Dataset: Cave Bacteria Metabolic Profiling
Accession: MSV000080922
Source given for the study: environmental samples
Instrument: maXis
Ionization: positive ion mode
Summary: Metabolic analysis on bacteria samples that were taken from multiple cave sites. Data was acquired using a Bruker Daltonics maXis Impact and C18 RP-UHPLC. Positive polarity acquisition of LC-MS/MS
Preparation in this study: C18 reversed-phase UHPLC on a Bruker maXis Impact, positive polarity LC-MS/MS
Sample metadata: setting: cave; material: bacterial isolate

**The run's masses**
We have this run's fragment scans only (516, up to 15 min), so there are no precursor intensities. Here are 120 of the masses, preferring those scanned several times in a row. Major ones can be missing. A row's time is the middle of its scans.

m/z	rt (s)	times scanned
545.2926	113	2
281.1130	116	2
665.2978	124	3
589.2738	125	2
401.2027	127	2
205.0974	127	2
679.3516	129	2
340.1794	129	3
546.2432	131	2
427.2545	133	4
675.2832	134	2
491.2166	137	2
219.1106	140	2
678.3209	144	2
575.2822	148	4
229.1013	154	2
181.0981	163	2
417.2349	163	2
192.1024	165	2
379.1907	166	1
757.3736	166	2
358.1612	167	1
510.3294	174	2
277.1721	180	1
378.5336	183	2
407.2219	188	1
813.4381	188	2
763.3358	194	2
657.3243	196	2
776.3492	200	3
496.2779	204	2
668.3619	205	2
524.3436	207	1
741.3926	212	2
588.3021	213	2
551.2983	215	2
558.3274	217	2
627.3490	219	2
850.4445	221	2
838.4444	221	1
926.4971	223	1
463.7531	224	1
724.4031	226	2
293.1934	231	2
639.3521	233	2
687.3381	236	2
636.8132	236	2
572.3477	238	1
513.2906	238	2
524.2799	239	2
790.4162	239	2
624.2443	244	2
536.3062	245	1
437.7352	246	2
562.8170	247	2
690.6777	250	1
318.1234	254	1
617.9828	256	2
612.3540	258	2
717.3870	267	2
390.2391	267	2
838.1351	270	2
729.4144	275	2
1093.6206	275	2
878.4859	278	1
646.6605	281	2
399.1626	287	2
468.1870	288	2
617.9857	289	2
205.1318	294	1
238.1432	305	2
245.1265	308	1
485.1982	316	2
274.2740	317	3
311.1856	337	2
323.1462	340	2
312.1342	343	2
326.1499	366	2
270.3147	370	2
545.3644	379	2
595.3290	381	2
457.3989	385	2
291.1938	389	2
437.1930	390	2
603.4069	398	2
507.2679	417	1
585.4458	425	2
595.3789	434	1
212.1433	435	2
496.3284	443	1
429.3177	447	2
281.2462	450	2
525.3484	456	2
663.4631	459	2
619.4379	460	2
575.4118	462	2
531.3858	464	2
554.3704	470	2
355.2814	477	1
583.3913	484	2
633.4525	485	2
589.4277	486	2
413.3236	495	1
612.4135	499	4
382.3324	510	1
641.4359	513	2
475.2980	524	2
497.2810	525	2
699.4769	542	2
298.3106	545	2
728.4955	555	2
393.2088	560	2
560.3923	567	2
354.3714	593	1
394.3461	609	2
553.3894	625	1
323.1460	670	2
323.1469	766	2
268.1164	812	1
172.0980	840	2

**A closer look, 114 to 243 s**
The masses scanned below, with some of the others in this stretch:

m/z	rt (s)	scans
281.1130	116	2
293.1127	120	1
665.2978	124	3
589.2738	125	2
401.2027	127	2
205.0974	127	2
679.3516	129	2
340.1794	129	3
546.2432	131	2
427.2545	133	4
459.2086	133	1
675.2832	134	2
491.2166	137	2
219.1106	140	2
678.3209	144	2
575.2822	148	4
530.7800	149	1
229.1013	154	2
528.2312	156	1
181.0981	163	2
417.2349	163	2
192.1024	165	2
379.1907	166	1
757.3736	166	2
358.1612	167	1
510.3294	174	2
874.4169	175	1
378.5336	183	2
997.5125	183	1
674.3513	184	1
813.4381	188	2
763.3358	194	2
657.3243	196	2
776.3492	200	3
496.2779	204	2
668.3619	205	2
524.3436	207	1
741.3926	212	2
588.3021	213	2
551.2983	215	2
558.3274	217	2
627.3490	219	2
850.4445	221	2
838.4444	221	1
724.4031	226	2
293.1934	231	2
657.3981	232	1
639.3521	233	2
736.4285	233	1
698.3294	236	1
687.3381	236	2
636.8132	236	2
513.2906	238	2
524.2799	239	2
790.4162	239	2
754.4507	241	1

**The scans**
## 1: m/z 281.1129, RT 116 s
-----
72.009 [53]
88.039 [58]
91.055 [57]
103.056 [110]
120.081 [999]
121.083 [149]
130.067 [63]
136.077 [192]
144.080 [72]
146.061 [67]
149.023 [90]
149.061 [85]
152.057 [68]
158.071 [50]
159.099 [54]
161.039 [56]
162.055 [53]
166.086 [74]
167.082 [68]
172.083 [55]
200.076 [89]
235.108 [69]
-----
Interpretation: Ion C13H17N2O5+, likely [M+H]+ of C13H16N2O5; structure open. Confidence 0.86. Likely class: Carboxylic acids and derivatives.
Chance of each structure for C13H16N2O5 [M+H]+: H-phe-asp-oh, NC(Cc1ccccc1)C(=O)NC(CC(=O)O)C(=O)O, p=0.20 | Asp-Phe, NC(CC(=O)O)C(=O)NC(Cc1ccccc1)C(=O)O, p=0.09 | beta-aspartyl-phenylalanine, NC(CC(=O)NC(Cc1ccccc1)C(=O)O)C(=O)O, p=0.07 | O=C(O)NCCC(=O)NC(Cc1ccccc1)C(=O)O (in silico), p=0.03 | something else, p=0.61
Peak formulas, by exact mass: 72.009 = C2H2NO2+ | 88.039 = C3H6NO2+ | 91.055 = C7H7+ | 120.081 = C8H10N+ | 136.077 = C8H10NO+ | 144.080 = C10H10N+ | 146.061 = C9H8NO+ | 149.023 = C8H5O3+ | 149.061 = C9H9O2+ | 162.055 = C9H8NO2+ | 166.086 = C9H12NO2+ | 167.082 = C8H11N2O2+ | 235.108 = C12H15N2O3+ (CH2O2 lost)

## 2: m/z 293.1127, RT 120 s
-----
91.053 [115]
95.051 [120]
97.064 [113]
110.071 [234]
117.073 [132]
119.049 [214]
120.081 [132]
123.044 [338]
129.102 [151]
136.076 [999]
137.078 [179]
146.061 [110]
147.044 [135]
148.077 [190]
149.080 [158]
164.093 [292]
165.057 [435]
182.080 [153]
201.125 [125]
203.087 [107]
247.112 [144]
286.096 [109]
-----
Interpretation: Best ion formula, uncertain: C14H17N2O5+. Confidence 0.60. Likely class: Carboxylic acids and derivatives.
Peak formulas, by exact mass: 91.053 = C7H7+ | 95.051 = C6H7O+ | 97.064 = C6H9O+ | 119.049 = C8H7O+ | 120.081 = C8H10N+ | 123.044 = C7H7O2+ | 129.102 = C6H13N2O+ | 136.076 = C8H10NO+ | 146.061 = C9H8NO+ | 147.044 = C9H7O2+ | 148.077 = C9H10NO+ | 149.080 = C6H13O4+ | 182.080 = C9H12NO3+

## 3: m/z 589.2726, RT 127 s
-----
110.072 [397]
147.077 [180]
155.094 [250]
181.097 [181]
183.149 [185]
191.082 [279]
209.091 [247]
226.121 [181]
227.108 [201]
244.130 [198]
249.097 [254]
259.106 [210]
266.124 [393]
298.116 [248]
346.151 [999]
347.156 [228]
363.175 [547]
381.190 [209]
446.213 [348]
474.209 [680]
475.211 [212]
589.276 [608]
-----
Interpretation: Ion C26H37N8O8+, likely [M+H]+ of C26H36N8O8; structure open. Confidence 0.79.
Chance of each structure for C26H36N8O8 [M+H]+: NC(=O)CCC(NC(=O)C(Cc1cnc[nH]1)NC(=O)C1CCCN1C(=O)C1CCC(=O)N1)C(=O)N1CCCC1C(=O)O (in silico), p=0.14 | something else, p=0.86
Peak formulas, by exact mass: 110.072 = C5H8N3+ | 147.077 = C5H11N2O3+ | 155.094 = C6H11N4O+ | 183.149 = C10H19N2O+ | 191.082 = C10H11N2O2+ | 589.276 = C26H37N8O8+ (precursor)

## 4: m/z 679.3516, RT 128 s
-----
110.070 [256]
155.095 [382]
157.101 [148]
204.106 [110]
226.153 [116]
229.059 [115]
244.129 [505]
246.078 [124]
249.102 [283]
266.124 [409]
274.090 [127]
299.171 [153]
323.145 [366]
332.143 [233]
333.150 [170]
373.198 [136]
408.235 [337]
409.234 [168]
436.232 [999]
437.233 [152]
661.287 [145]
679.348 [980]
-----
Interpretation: Best ion formula, uncertain: C29H47N10O9+. Confidence 0.58.
Chance of each structure for C29H46N10O9 [M+H]+: CC(C)CC(NC(=O)CNC(=O)C(CCC(N)=O)NC(=O)C(N)Cc1cnc[nH]1)C(=O)N1CCCC1C(=O)NC(CCC(N)=O)C(=O)O, p=0.38 | something else, p=0.62
Peak formulas, by exact mass: 110.070 = C5H8N3+ | 157.101 = C12H13+ | 249.102 = C16H13N2O+ | 679.348 = C29H47N10O9+ (precursor)

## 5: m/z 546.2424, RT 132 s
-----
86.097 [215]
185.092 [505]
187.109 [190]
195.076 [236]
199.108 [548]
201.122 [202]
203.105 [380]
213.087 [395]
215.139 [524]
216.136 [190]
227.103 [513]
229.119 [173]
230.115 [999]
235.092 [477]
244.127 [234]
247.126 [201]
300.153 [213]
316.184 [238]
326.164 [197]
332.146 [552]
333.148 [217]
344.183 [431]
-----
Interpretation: Ion C22H36N5O11+, likely [M+H]+ of C22H35N5O11; structure open. A better scan would help confirm this. Confidence 0.81.
Chance of each structure for C22H35N5O11 [M+H]+: CC(C)C(NC(=O)C(CCC(=O)O)NC(=O)C(N)CC(=O)O)C(=O)N1CCCC1C(=O)NC(CO)C(=O)O (in silico), p=0.11 | CC(C)C(NC(=O)C(CC(=O)O)NC(=O)C(N)CCC(=O)O)C(=O)N1CCCC1C(=O)NC(CO)C(=O)O (in silico), p=0.03 | something else, p=0.86
Peak formulas, by exact mass: 86.097 = C5H12N+ | 185.092 = C8H13N2O3+ | 187.109 = C8H15N2O3+ | 195.076 = C9H11N2O3+ | 199.108 = C9H15N2O3+ | 213.087 = C9H13N2O4+ | 215.139 = C10H19N2O3+ | 216.136 = C9H18N3O3+ | 227.103 = C10H15N2O4+ | 229.119 = C10H17N2O4+ | 230.115 = C9H16N3O4+ | 235.092 = C8H15N2O6+ | 247.126 = C10H19N2O5+ | 326.164 = C10H24N5O7+

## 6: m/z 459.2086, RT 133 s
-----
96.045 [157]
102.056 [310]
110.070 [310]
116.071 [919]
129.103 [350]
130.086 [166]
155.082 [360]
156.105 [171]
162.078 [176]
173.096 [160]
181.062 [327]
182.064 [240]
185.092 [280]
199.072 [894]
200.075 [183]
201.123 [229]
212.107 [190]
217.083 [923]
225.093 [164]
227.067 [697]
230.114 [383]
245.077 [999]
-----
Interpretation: Ion C19H31N4O9+, likely [M+H]+ of C19H30N4O9; structure open. A better scan would help confirm this. Confidence 0.91.
Chance of each structure for C19H30N4O9 [M+H]+: CC(C)C(NC(=O)C(CC(=O)O)NC(=O)C(N)CCC(=O)O)C(=O)N1CCCC1C(=O)O (in silico), p=0.09 | CC(C)C(NC(=O)C(CCC(=O)O)NC(=O)C(N)CC(=O)O)C(=O)N1CCCC1C(=O)O (in silico), p=0.04 | something else, p=0.87
Peak formulas, by exact mass: 96.045 = C5H6NO+ | 102.056 = C4H8NO2+ | 110.070 = C5H8N3+ | 116.071 = C5H10NO2+ | 129.103 = C6H13N2O+ | 130.086 = C6H12NO2+ | 155.082 = C7H11N2O2+ | 162.078 = C6H12NO4+ | 173.096 = C12H13O+ | 181.062 = C8H9N2O3+ | 185.092 = C8H13N2O3+ | 199.072 = C8H11N2O4+ | 201.123 = C9H17N2O3+ | 212.107 = C14H14NO+ | 217.083 = C8H13N2O5+ | 225.093 = C15H13O2+ | 227.067 = C9H11N2O5+ | 230.114 = C9H16N3O4+ | 245.077 = C9H13N2O6+

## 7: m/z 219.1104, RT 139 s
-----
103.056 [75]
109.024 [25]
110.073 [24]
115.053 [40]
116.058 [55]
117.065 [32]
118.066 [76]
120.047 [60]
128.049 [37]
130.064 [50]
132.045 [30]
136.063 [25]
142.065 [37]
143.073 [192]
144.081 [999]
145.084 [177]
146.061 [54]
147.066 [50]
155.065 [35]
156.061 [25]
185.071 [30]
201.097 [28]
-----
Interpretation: Ion C12H15N2O2+, likely [M+H]+ of C12H14N2O2; structure open. A better scan would help confirm this. Confidence 0.75.
Chance of each structure for C12H14N2O2 [M+H]+: COC(=O)NCCc1c[nH]c2ccccc12, p=0.10 | something else, p=0.90
Peak formulas, by exact mass: 103.056 = C8H7+ | 118.066 = C8H8N+ | 130.064 = C9H8N+ (C3H7NO2 lost) | 144.081 = C10H10N+ (C2H5NO2 lost) | 146.061 = C9H8NO+ (C3H7NO lost)

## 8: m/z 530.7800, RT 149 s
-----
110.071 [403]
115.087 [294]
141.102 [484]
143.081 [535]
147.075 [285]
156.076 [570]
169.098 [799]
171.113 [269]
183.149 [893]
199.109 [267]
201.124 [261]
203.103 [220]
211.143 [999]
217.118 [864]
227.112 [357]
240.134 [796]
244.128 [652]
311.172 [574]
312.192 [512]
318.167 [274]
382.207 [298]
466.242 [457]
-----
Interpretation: Low-mass fragments fit 147.075 C5H11N2O3+, 115.087 C5H11N2O+. No formula scored well. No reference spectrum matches.

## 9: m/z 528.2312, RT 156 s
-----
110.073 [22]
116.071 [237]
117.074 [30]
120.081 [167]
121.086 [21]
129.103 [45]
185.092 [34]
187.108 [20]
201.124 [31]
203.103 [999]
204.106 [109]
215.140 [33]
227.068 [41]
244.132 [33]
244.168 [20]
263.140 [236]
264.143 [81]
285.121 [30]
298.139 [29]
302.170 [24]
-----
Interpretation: Best ion formula, uncertain: C22H34N5O10+. A better scan would help confirm this. Confidence 0.72.
Peak formulas, by exact mass: 116.071 = C5H10NO2+ | 120.081 = C8H10N+ | 129.103 = C6H13N2O+ | 203.103 = C8H15N2O4+ | 263.140 = C14H19N2O3+

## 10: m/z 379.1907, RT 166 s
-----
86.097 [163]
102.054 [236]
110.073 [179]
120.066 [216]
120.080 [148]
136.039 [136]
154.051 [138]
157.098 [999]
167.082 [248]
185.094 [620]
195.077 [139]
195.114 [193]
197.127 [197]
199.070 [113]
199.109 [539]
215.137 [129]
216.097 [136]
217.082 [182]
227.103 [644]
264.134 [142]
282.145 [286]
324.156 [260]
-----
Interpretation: Best ion formula, uncertain: C16H28N4NaO5+. This ion alone may not settle the call. Confidence 0.68.
Peak formulas, by exact mass: 86.097 = C5H12N+ | 102.054 = C4H8NO2+ | 120.066 = C4H10NO3+ | 120.080 = C8H10N+ | 154.051 = C7H8NO3+

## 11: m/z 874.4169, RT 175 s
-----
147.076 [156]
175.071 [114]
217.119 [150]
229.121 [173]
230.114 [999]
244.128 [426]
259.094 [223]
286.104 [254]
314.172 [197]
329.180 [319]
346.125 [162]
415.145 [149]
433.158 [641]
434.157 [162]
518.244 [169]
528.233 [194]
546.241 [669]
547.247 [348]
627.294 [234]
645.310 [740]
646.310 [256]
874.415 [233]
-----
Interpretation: Best ion formula, uncertain: C36H60N9O16+. Confidence 0.77.
Peak formulas, by exact mass: 147.076 = C5H11N2O3+ | 874.415 = C36H60N9O16+ (precursor)

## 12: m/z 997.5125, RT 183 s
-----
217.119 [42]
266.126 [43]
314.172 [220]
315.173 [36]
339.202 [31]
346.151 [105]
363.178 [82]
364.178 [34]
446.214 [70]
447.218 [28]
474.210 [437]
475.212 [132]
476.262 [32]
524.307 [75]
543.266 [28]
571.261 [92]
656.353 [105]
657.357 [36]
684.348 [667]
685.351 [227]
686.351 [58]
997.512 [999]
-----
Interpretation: Ion C46H69N12O13+, likely [M+H]+ of C46H68N12O13; structure open. Confidence 0.73.
Chance of each structure for C46H68N12O13 [M+H]+: CC(C)CC(NC(=O)C1CCCN1C(=O)C(CCC(N)=O)NC(=O)C(Cc1cnc[nH]1)NC(=O)C1CCCN1C(=O)C1CCC(=O)N1)C(=O)N1CCCC1C(=O)N1CCCC1C(=O)NC(C(=O)O)C(C)O (in silico), p=0.08 | CCC(C)C(NC(=O)C1CCCN1C(=O)C(CCC(N)=O)NC(=O)C(Cc1cnc[nH]1)NC(=O)C1CCCN1C(=O)C1CCC(=O)N1)C(=O)N1CCCC1C(=O)N1CCCC1C(=O)NC(C(=O)O)C(C)O (in silico), p=0.03 | something else, p=0.89

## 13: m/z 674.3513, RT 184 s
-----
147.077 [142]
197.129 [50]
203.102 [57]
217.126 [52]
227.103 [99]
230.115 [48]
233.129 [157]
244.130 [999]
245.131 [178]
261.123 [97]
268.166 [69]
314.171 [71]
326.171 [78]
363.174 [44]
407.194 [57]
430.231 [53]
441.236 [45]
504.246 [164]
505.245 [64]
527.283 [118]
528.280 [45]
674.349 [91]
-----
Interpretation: Best ion formula, uncertain: C32H48N7O9+. Confidence 0.64.
Chance of each structure for C32H47N7O9 [M+H]+: CC(N)C(=O)NC(C(=O)N1CCCC1C(=O)NC(Cc1ccc(O)cc1)C(=O)N1CCCC1C(=O)NC(CCC(N)=O)C(=O)O)C(C)C, p=0.20 | something else, p=0.80
Peak formulas, by exact mass: 147.077 = C5H11N2O3+ | 197.129 = C10H17N2O2+ | 233.129 = C13H17N2O2+ | 261.123 = C14H17N2O3+ | 268.166 = C13H22N3O3+ | 674.349 = C32H48N7O9+ (precursor)

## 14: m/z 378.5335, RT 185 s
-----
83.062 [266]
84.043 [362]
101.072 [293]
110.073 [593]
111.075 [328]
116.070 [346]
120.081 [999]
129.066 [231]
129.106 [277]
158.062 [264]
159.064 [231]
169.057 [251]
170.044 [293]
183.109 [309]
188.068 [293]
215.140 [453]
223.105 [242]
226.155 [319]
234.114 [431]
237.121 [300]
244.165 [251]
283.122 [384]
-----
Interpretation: Low-mass fragments fit 116.070 C5H10NO2+, 101.072 C4H9N2O+, 83.062 C4H7N2+. No formula scored well. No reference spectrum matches.

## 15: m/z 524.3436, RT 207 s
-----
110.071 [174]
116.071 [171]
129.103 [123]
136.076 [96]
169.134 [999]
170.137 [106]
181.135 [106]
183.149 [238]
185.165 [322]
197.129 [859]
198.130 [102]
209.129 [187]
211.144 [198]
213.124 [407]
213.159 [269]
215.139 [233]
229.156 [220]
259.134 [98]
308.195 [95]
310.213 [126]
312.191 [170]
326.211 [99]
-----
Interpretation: Tentatively CC(C)CC(NC(=O)C(N)C(C)C)C(=O)N1CCCC1C(=O)NC(C(=O)N1CCCC1C(=O)O)C(C)C or a related isomer (C26H45N5O6, [M+H]+). Confidence 0.52. Likely class: Polypeptides.
Chance of each structure for C26H45N5O6 [M+H]+: CC(C)CC(NC(=O)C(N)C(C)C)C(=O)N1CCCC1C(=O)NC(C(=O)N1CCCC1C(=O)O)C(C)C, p=0.45 | CCC(C)C(NC(=O)C(N)C(C)C)C(=O)N1CCCC1C(=O)NC(C(=O)N1CCCC1C(=O)O)C(C)C (in silico), p=0.05 | something else, p=0.50
Peak formulas, by exact mass: 110.071 = C5H8N3+ | 116.071 = C5H10NO2+ | 129.103 = C6H13N2O+ | 136.076 = C8H10NO+ | 169.134 = C9H17N2O+ | 181.135 = C10H17N2O+ | 183.149 = C10H19N2O+ | 185.165 = C10H21N2O+ | 197.129 = C10H17N2O2+ | 209.129 = C11H17N2O2+ | 211.144 = C11H19N2O2+ | 213.124 = C10H17N2O3+ | 213.159 = C11H21N2O2+ | 215.139 = C10H19N2O3+ | 229.156 = C11H21N2O3+ | 259.134 = C16H19O3+ | 310.213 = C16H28N3O3+ | 326.211 = C16H28N3O4+

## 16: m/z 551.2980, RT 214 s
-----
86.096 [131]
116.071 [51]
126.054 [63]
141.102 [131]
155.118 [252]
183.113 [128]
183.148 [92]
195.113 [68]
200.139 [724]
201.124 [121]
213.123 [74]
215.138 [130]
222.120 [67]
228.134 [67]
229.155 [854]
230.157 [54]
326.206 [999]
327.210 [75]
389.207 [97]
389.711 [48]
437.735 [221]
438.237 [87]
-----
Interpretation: Low-mass fragments fit 116.071 C5H10NO2+, 86.096 C5H12N+. No formula scored well. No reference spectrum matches.

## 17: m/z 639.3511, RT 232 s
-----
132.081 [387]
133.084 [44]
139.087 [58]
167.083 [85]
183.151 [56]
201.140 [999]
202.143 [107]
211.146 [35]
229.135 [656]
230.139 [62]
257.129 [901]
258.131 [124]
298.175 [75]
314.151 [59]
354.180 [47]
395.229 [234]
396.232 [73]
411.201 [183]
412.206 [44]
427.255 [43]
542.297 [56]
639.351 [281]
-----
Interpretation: Ion C33H47N6O7+, likely [M+H]+ of C33H46N6O7; structure open. Confidence 0.80.
Peak formulas, by exact mass: 132.081 = C9H10N+ | 139.087 = C7H11N2O+ | 167.083 = C8H11N2O2+ | 183.151 = C10H19N2O+ | 201.140 = C13H17N2+ | 229.135 = C14H17N2O+ | 257.129 = C15H17N2O2+ | 542.297 = C28H40N5O6+ (C5H7NO lost) | 639.351 = C33H47N6O7+ (precursor)

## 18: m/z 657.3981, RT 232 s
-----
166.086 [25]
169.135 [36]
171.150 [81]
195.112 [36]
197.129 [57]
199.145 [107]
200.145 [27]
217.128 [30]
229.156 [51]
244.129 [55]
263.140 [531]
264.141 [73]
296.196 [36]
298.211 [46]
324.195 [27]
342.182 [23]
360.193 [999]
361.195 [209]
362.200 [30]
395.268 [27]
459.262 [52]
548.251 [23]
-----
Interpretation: Likely CC(C)C(N)C(=O)NC(C(=O)NC(C(=O)N1CCCC1C(=O)N1CCCC1C(=O)NC(Cc1ccccc1)C(=O)O)C(C)C)C(C)C or a close isomer (C34H52N6O7, [M+H]+). Confidence 0.71. Likely class: Polypeptides.
Peak formulas, by exact mass: 171.150 = C9H19N2O+ | 197.129 = C10H17N2O2+ | 199.145 = C10H19N2O2+ | 229.156 = C11H21N2O3+ | 244.129 = C10H18N3O4+ | 263.140 = C14H19N2O3+

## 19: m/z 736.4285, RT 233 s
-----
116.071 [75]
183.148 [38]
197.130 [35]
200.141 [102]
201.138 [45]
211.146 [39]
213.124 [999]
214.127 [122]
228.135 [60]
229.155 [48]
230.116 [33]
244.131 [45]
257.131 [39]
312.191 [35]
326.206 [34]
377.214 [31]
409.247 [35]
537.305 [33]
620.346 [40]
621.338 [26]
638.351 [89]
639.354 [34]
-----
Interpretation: Low-mass fragments fit 116.071 C5H10NO2+. No formula scored well. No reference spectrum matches.

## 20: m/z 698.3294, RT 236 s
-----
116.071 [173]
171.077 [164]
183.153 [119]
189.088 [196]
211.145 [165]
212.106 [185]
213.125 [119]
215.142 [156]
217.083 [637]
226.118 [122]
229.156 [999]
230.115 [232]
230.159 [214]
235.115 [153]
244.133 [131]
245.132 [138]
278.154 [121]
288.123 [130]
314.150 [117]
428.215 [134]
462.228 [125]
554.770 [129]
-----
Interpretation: Low-mass fragments fit 116.071 C5H10NO2+. No formula scored well. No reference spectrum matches.

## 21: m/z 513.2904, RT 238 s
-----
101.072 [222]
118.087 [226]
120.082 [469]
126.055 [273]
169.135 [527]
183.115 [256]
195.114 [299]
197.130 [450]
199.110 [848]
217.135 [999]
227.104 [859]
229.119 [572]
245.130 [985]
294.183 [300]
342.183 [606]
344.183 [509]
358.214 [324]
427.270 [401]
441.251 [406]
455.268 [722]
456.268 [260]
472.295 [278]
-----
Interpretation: Low-mass fragments fit 118.087 C5H12NO2+, 101.072 C4H9N2O+. No formula scored well. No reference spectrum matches.

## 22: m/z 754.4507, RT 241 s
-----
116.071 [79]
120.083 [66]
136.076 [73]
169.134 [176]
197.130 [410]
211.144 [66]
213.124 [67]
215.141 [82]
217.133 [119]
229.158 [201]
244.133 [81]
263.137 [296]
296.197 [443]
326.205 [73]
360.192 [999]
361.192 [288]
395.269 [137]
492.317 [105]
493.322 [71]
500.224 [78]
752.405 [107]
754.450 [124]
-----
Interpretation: Ion C39H60N7O8+, likely [M+H]+ of C39H59N7O8; structure open. Confidence 0.83. Likely class: Polypeptides. A better scan would help confirm this.
Chance of each structure for C39H59N7O8 [M+H]+: CC(C)C(N)C(=O)N1CCCC1C(=O)NC(C(=O)NC(C(=O)N1CCCC1C(=O)N1CCCC1C(=O)NC(Cc1ccccc1)C(=O)O)C(C)C)C(C)C (in silico), p=0.10 | something else, p=0.90
Peak formulas, by exact mass: 116.071 = C5H10NO2+ | 120.083 = C8H10N+ | 136.076 = C8H10NO+ | 169.134 = C9H17N2O+ | 197.130 = C10H17N2O2+ | 211.144 = C11H19N2O2+ | 213.124 = C10H17N2O3+ | 217.133 = C13H17N2O+ | 229.158 = C16H21O+ | 296.197 = C15H26N3O3+ | 754.450 = C39H60N7O8+ (precursor)

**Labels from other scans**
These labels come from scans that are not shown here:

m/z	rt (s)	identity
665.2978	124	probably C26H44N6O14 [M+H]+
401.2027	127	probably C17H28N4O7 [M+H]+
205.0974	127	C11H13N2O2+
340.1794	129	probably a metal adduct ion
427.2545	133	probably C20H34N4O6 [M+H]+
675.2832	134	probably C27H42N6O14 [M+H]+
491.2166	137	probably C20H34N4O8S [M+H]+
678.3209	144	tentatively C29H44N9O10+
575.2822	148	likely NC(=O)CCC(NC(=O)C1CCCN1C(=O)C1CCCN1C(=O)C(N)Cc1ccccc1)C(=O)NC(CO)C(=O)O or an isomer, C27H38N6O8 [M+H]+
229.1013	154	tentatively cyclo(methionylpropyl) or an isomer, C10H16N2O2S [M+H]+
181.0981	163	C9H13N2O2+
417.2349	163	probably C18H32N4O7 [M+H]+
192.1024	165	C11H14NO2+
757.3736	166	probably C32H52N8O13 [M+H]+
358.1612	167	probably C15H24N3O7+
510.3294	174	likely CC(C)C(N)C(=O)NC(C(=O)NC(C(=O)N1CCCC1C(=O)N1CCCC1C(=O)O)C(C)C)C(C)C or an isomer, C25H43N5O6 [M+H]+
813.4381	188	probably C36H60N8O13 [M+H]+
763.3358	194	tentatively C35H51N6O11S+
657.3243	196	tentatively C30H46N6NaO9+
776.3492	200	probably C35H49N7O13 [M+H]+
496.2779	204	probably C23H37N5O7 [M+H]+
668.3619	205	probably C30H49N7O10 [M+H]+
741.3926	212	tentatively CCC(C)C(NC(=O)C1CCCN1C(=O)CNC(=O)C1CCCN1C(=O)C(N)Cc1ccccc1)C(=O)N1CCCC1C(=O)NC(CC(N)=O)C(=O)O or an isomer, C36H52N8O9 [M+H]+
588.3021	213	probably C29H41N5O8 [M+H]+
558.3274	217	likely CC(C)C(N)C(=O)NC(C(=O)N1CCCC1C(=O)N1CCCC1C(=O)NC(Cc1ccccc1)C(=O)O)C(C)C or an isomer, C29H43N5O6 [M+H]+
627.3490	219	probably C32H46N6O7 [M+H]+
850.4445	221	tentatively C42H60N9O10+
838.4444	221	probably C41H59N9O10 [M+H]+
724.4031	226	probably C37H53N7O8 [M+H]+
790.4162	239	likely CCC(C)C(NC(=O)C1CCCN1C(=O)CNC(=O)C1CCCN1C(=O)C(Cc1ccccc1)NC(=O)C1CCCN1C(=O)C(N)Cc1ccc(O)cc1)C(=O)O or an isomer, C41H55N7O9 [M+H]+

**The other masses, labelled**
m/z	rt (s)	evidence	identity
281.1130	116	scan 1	probably C13H16N2O5 [M+H]+
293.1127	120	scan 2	tentatively C14H17N2O5+
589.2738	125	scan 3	probably C26H36N8O8 [M+H]+
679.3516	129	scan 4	tentatively C29H47N10O9+
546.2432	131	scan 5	probably C22H35N5O11 [M+H]+
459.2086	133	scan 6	probably C19H30N4O9 [M+H]+
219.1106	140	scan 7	probably C12H14N2O2 [M+H]+
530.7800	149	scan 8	not assigned
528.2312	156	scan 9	tentatively C22H34N5O10+
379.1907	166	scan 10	tentatively C16H28N4NaO5+
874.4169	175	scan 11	tentatively C36H60N9O16+
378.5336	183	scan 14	not assigned
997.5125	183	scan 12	probably C46H68N12O13 [M+H]+
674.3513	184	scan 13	tentatively C32H48N7O9+
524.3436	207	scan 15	tentatively CC(C)CC(NC(=O)C(N)C(C)C)C(=O)N1CCCC1C(=O)NC(C(=O)N1CCCC1C(=O)O)C(C)C or an isomer, C26H45N5O6 [M+H]+
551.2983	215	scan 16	not assigned
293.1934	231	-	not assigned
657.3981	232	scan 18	likely CC(C)C(N)C(=O)NC(C(=O)NC(C(=O)N1CCCC1C(=O)N1CCCC1C(=O)NC(Cc1ccccc1)C(=O)O)C(C)C)C(C)C or an isomer, C34H52N6O7 [M+H]+
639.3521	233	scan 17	probably C33H46N6O7 [M+H]+
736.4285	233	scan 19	not assigned
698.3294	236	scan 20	not assigned
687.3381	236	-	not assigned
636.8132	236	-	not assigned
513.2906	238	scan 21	not assigned
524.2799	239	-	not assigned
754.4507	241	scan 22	probably C39H59N7O8 [M+H]+